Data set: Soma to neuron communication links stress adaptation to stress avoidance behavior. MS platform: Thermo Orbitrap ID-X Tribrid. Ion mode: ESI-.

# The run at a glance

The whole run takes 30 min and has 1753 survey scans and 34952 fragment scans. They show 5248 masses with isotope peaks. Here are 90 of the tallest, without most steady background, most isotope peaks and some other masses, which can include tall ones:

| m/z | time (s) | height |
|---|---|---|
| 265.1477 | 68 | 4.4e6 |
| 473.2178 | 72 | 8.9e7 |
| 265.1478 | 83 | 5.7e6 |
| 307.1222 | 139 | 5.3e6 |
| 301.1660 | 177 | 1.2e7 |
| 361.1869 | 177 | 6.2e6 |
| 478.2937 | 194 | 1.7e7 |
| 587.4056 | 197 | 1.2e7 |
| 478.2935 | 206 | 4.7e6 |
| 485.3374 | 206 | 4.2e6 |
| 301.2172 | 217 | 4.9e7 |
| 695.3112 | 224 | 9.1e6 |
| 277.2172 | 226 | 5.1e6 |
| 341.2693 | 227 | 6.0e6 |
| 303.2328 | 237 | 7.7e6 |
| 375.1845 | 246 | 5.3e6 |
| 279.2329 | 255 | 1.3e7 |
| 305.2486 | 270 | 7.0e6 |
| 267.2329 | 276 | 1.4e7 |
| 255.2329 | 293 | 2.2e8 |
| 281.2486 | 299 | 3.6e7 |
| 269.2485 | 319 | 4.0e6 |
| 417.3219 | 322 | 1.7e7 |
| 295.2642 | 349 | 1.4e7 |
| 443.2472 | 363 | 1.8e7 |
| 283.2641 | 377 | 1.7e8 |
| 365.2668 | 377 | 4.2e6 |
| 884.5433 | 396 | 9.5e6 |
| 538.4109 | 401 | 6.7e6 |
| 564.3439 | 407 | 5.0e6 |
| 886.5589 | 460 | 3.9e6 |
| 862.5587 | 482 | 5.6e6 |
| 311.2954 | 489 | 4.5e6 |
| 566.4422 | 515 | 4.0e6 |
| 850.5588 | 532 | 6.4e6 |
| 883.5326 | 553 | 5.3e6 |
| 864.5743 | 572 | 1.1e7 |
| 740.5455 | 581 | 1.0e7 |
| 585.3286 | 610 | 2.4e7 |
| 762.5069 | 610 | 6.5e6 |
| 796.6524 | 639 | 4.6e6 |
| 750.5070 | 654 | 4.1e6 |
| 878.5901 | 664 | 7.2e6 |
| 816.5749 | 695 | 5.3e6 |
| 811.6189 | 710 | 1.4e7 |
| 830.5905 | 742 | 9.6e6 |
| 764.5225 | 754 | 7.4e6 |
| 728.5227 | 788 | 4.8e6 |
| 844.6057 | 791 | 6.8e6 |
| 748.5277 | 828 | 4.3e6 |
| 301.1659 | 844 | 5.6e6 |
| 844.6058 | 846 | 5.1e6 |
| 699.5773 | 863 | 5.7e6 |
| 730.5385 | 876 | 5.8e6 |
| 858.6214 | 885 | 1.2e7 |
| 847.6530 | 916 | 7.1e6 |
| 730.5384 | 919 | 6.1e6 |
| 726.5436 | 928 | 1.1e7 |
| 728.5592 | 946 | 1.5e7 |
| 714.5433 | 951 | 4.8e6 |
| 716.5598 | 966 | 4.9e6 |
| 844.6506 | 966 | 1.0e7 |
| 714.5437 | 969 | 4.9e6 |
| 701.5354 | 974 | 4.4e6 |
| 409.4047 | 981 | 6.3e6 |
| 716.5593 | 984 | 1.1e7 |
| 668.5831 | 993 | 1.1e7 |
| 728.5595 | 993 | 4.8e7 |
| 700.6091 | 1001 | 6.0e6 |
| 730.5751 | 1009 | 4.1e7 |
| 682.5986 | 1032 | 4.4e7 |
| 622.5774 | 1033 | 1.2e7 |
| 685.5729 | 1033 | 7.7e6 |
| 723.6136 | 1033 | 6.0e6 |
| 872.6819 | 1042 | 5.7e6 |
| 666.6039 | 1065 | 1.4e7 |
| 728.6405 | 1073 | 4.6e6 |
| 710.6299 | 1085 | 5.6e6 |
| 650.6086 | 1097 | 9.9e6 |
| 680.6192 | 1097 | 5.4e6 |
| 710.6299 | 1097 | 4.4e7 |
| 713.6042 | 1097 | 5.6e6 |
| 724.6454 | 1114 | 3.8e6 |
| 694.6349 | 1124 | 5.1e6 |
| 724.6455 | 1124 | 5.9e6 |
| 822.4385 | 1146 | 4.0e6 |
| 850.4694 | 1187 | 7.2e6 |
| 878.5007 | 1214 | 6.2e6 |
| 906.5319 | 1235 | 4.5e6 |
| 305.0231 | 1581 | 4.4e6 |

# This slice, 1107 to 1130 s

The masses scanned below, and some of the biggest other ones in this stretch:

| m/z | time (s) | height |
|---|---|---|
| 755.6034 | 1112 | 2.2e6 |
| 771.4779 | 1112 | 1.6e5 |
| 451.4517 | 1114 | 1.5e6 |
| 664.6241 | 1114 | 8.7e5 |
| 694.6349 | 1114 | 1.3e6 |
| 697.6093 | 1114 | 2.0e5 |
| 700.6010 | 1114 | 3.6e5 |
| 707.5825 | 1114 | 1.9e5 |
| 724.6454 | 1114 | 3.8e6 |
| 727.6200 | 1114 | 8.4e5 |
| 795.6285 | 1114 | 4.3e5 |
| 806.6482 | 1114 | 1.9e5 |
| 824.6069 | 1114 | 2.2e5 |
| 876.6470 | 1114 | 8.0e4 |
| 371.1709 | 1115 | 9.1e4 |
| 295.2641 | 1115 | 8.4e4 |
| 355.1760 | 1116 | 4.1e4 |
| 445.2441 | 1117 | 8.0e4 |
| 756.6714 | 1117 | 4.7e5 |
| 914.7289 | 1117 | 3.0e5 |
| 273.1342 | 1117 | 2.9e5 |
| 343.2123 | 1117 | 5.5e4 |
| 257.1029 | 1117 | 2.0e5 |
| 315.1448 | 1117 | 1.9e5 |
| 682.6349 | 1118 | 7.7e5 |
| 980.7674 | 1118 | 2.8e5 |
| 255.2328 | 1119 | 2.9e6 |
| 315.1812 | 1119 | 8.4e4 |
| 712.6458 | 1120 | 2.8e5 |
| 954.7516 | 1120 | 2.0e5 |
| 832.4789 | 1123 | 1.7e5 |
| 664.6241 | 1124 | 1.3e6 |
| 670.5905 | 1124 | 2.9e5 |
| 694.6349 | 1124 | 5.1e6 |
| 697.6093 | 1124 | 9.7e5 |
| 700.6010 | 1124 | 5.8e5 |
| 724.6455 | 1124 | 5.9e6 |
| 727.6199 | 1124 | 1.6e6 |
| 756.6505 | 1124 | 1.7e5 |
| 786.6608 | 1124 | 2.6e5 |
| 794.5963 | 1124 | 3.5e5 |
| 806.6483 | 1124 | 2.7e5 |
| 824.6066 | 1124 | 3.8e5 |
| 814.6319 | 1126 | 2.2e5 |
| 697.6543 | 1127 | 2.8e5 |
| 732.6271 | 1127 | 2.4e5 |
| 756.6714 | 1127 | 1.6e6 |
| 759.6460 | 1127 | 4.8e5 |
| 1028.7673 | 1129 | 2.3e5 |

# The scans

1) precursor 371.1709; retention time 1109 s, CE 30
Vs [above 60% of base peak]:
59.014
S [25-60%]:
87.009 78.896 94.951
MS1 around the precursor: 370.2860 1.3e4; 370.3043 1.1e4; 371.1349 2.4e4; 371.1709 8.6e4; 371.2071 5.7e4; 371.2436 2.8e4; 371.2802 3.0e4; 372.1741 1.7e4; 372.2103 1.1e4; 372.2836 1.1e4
Ion formula probably C18H27O8-. The spectrum may be mixed.
Annotated peaks:
- 59.014 = C2H3O2-
- 87.009 = C3H3O3-

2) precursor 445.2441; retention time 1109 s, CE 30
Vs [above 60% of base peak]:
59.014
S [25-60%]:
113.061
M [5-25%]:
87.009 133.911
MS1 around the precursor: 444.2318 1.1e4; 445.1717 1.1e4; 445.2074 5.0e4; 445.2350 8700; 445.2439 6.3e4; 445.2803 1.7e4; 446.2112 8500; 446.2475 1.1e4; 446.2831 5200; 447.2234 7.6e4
Ion formula probably C22H37O9-. The spectrum may be mixed.
Annotated peaks:
- 59.014 = C2H3O2-
- 87.009 = C3H3O3-
- 113.061 = C6H9O2-

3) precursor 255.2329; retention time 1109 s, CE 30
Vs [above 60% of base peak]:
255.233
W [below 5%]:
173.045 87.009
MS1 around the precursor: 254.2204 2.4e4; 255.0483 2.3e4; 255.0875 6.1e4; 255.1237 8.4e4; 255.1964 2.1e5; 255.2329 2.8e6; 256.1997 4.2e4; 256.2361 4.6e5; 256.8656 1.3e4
Ion formula probably C16H31O2-. This scan alone may not settle the call.

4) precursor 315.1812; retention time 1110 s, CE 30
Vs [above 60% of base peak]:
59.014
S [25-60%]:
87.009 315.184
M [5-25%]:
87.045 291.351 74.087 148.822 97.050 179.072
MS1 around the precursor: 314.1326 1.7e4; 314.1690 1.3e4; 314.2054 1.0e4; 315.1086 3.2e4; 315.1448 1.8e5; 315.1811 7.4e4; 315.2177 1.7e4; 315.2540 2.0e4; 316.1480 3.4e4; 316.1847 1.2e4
Ion formula C16H27O6-; adduct and structure open.
Annotated peaks:
- 59.014 = C2H3O2-
- 87.009 = C3H3O3-
- 87.045 = C4H7O2-
- 315.184 = precursor

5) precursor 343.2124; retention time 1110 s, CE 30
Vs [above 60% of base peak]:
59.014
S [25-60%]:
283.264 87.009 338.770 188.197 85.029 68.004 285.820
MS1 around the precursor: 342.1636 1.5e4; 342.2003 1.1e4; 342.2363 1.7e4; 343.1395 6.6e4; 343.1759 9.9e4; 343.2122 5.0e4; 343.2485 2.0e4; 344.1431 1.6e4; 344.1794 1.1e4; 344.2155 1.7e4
Ion formula probably C18H31O6-. Some main peaks are unassigned, so the spectrum may be mixed. The spectrum may be mixed.

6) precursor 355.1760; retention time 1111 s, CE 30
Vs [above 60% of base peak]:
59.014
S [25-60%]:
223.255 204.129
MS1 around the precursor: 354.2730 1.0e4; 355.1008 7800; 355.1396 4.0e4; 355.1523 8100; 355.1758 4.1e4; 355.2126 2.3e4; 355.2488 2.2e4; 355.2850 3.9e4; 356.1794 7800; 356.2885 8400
Ion formula C18H27O7-; adduct and structure open. Another ion of the same compound would help confirm this.
Annotated peaks:
- 59.014 = C2H3O2-

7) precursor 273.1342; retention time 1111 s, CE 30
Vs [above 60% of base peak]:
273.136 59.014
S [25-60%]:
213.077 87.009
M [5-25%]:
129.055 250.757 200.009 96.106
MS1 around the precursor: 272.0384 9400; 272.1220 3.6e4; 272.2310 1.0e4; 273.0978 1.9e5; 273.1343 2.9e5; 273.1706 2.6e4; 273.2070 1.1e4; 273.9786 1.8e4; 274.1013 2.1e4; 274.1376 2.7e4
Ion formula C13H21O6-; adduct and structure open.
Annotated peaks:
- 59.014 = C2H3O2-
- 87.009 = C3H3O3- (loss of C10H18O3)
- 129.055 = C6H9O3- (loss of C7H12O3)
- 213.077 = C10H13O5- (loss of C3H8O)
- 273.136 = precursor

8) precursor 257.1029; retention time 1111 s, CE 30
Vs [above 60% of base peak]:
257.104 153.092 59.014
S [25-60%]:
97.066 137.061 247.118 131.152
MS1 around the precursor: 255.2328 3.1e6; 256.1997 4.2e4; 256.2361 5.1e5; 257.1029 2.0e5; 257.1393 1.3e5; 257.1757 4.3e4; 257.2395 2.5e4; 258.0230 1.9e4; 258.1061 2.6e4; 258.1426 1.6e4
Ion formula probably C12H17O6-. The spectrum may be mixed.
Annotated peaks:
- 59.014 = C2H3O2- (loss of C10H14O4)
- 97.066 = C6H9O- (loss of C6H8O5)
- 137.061 = C8H9O2- (loss of C4H8O4)
- 153.092 = C9H13O2- (loss of C3H4O4)
- 257.104 = precursor

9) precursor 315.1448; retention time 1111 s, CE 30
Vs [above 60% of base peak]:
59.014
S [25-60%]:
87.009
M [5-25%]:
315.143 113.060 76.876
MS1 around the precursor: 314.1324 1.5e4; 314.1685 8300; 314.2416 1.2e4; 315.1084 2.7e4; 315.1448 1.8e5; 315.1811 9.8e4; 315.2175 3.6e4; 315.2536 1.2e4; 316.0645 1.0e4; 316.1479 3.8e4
Ion formula probably C15H23O7-. The spectrum may be mixed.
Annotated peaks:
- 59.014 = C2H3O2-
- 87.009 = C3H3O3-
- 113.060 = C6H9O2-
- 315.143 = precursor

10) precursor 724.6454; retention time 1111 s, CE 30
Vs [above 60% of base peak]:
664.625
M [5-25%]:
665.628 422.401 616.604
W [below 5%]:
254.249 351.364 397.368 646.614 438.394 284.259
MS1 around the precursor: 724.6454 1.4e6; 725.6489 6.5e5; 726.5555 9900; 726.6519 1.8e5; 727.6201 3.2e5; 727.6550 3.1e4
Ion C44H86NO6-, likely [M+CH3COO]- of C42H83NO4; structure open. Likely class: Sphingolipids.
Annotated peaks:
- 254.249 = C16H32NO-
- 422.401 = C27H52NO2-
- 616.604 = C41H78NO2- (loss of C3H8O4)
- 664.625 = C42H82NO4- (loss of C2H4O2)

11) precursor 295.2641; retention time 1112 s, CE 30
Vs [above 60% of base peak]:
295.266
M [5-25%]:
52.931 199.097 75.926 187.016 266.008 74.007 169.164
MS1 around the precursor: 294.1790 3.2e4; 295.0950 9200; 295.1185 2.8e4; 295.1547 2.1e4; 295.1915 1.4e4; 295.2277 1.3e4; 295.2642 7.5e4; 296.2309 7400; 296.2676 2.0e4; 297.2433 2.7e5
Ion formula probably C19H35O2-. May be an in-source fragment. The spectrum may be mixed.

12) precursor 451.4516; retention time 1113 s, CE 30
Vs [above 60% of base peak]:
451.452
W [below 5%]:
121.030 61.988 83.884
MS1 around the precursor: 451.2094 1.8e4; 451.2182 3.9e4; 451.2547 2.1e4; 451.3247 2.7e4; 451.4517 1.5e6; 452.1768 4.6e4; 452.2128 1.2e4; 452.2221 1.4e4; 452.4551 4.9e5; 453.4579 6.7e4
Ion formula probably C30H59O2-.

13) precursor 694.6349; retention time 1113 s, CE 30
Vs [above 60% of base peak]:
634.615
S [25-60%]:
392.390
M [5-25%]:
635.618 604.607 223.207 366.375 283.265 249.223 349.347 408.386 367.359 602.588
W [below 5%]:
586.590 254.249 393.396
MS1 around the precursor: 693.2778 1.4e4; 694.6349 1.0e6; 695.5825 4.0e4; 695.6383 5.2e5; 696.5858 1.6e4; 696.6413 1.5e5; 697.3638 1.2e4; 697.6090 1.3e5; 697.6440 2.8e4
Ion C43H84NO5-, likely [M+CH3COO]- of C41H81NO3; structure open. Likely class: Sphingolipids.
Annotated peaks:
- 223.207 = C15H27O-
- 249.223 = C17H29O-
- 283.265 = C18H35O2-
- 349.347 = C24H45O-
- 366.375 = C24H48NO-
- 392.390 = C26H50NO-
- 602.588 = C40H76NO2- (loss of C3H8O3)
- 634.615 = C41H80NO3- (loss of C2H4O2)

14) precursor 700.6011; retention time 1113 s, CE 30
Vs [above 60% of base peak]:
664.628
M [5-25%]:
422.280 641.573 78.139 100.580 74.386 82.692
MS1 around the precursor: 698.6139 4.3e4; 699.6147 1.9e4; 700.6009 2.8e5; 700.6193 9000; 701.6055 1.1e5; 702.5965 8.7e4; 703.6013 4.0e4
Elutes with scan 10, and the two masses fit one molecule, C42H83NO4, as [M+CH3COO]- there and [M+Cl]- here. So this ion is probably C42H83ClNO4-.

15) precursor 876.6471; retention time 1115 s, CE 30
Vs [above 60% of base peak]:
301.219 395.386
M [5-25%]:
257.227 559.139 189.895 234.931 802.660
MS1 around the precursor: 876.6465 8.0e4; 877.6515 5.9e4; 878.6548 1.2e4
Ion formula C51H91NO8P-; adduct and structure open. This scan alone may not settle the call.

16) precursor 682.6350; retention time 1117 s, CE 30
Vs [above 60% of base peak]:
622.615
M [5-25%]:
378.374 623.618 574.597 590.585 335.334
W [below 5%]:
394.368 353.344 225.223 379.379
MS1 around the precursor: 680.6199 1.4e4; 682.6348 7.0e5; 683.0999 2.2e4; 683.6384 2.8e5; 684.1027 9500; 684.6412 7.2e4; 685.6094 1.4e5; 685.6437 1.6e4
[M+CH3COO]- of Cer 40:0;O2, C40H81NO3.
Annotated peaks:
- 378.374 = C25H48NO-
- 622.615 = C40H80NO3- (loss of C2H4O2)

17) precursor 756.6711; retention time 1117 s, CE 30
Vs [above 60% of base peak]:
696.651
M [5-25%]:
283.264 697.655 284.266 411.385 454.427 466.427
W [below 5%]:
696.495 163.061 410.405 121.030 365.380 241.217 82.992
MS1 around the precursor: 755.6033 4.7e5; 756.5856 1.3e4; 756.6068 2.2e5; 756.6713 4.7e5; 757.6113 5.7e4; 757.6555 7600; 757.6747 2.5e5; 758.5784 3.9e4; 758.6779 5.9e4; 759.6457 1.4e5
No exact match. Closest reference: Cer 44:1;O4 ([M+CH3COO]- 768.6723), shifted by -12.0000 (-C). 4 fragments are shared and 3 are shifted. Formula C43H87NO5, [M+CH3COO]-. Treat the relationship as a lead only.
Annotated peaks:
- 241.217 = C15H29O2-
- 411.385 = C26H51O3-
- 454.427 = C28H56NO3-
- 466.427 = C29H56NO3-
- 696.651 = C43H86NO5- (loss of C2H4O2)

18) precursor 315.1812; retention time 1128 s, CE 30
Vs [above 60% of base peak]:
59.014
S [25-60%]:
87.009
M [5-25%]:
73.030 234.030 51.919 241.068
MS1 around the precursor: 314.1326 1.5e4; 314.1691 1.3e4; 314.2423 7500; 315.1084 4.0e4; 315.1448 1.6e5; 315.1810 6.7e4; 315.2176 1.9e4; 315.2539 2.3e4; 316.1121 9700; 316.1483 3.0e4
Ion formula C16H27O6-; adduct and structure open.
Annotated peaks:
- 59.014 = C2H3O2-
- 73.030 = C3H5O2-
- 87.009 = C3H3O3-

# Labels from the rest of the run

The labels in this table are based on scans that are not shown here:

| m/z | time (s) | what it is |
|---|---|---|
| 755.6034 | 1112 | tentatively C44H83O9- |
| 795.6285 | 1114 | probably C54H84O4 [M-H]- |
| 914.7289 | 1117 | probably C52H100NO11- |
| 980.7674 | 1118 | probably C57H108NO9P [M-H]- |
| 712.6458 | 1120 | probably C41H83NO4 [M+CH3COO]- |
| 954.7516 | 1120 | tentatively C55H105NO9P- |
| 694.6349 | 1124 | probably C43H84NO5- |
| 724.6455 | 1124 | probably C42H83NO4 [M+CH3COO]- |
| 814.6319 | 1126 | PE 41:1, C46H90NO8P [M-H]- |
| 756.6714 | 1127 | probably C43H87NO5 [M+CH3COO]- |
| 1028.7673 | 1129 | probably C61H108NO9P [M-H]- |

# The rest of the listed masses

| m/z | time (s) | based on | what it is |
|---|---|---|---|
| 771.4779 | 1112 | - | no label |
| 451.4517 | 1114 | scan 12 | tentatively C30H59O2- |
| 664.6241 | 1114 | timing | probably [M-H]- of the molecule that gives 724.6454 (C42H83NO4) |
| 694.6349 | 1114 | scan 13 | probably C41H81NO3 [M+CH3COO]- |
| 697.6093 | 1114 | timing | probably [M+NO3]- of the molecule that gives 694.6349 (C41H81NO3) |
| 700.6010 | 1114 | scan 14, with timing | probably [M+Cl]- of the molecule that gives 724.6454 (C42H83NO4) |
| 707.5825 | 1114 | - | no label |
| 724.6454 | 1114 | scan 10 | probably C42H83NO4 [M+CH3COO]- |
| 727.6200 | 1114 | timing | probably [M+NO3]- of the molecule that gives 724.6454 (C42H83NO4) |
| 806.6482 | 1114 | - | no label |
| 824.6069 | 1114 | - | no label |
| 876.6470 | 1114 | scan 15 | probably C51H91NO8P- |
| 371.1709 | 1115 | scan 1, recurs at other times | tentatively C18H27O8- (the spectrum may be mixed) (perhaps background, or a peak's tail) |
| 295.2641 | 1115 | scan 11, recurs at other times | tentatively C19H35O2- (the spectrum may be mixed) (perhaps background, or a peak's tail) |
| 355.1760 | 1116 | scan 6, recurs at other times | probably C18H27O7- (perhaps background, or a peak's tail) |
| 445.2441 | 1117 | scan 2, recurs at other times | tentatively C22H37O9- (the spectrum may be mixed) (perhaps background, or a peak's tail) |
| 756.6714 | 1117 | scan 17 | probably C43H87NO5 [M+CH3COO]- |
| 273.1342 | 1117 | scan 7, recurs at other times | C13H21O6- (perhaps background, or a peak's tail) |
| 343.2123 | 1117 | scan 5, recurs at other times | tentatively C18H31O6- (the spectrum may be mixed) (perhaps background, or a peak's tail) |
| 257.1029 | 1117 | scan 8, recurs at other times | tentatively C12H17O6- (the spectrum may be mixed) (perhaps background, or a peak's tail) |
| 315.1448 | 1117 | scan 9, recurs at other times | tentatively C15H23O7- (the spectrum may be mixed) (perhaps background, or a peak's tail) |
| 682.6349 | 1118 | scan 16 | Cer 40:0;O2, C40H81NO3 [M+CH3COO]- |
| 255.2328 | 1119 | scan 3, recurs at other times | tentatively C16H31O2- (perhaps background, or a peak's tail) |
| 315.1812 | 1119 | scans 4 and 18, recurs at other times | C16H27O6- (perhaps background, or a peak's tail) |
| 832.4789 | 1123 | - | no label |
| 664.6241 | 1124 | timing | probably [M-H]- of the molecule that gives 724.6455 (C42H83NO4) |
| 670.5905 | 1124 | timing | probably [M+Cl]- of the molecule that gives 694.6349 (C41H81NO3) |
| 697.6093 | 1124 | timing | probably [M+NO3]- of the molecule that gives 694.6349 (C41H81NO3) |
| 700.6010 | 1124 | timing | probably [M+Cl]- of the molecule that gives 724.6455 (C42H83NO4) |
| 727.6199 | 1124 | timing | probably [M+NO3]- of the molecule that gives 724.6455 (C42H83NO4) |
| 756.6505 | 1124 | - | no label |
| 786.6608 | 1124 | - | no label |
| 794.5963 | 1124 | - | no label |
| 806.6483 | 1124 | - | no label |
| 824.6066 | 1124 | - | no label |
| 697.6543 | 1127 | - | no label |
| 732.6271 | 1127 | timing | probably [M+Cl]- of the molecule that gives 756.6714 (C43H87NO5) |
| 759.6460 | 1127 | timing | probably [M+NO3]- of the molecule that gives 756.6714 (C43H87NO5) |

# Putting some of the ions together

- At 1114 s, 4 masses probably come from one molecule, C42H83NO4: 724.6454 [M+CH3COO]-, 664.6241 [M-H]-, 700.6010 [M+Cl]- and 727.6200 [M+NO3]-.
- At 1114 s, 2 masses probably come from one molecule, C41H81NO3: 694.6349 [M+CH3COO]- and 697.6093 [M+NO3]-.
- At 1124 s, 4 masses probably come from one molecule, C42H83NO4: 724.6455 [M+CH3COO]-, 664.6241 [M-H]-, 700.6010 [M+Cl]- and 727.6199 [M+NO3]-.
- At 1124 s, 3 masses probably come from one molecule, C41H81NO3: 694.6349 [M+CH3COO]-, 670.5905 [M+Cl]- and 697.6093 [M+NO3]-.
- At 1127 s, 3 masses probably come from one molecule, C43H87NO5: 756.6714 [M+CH3COO]-, 732.6271 [M+Cl]- and 759.6460 [M+NO3]-.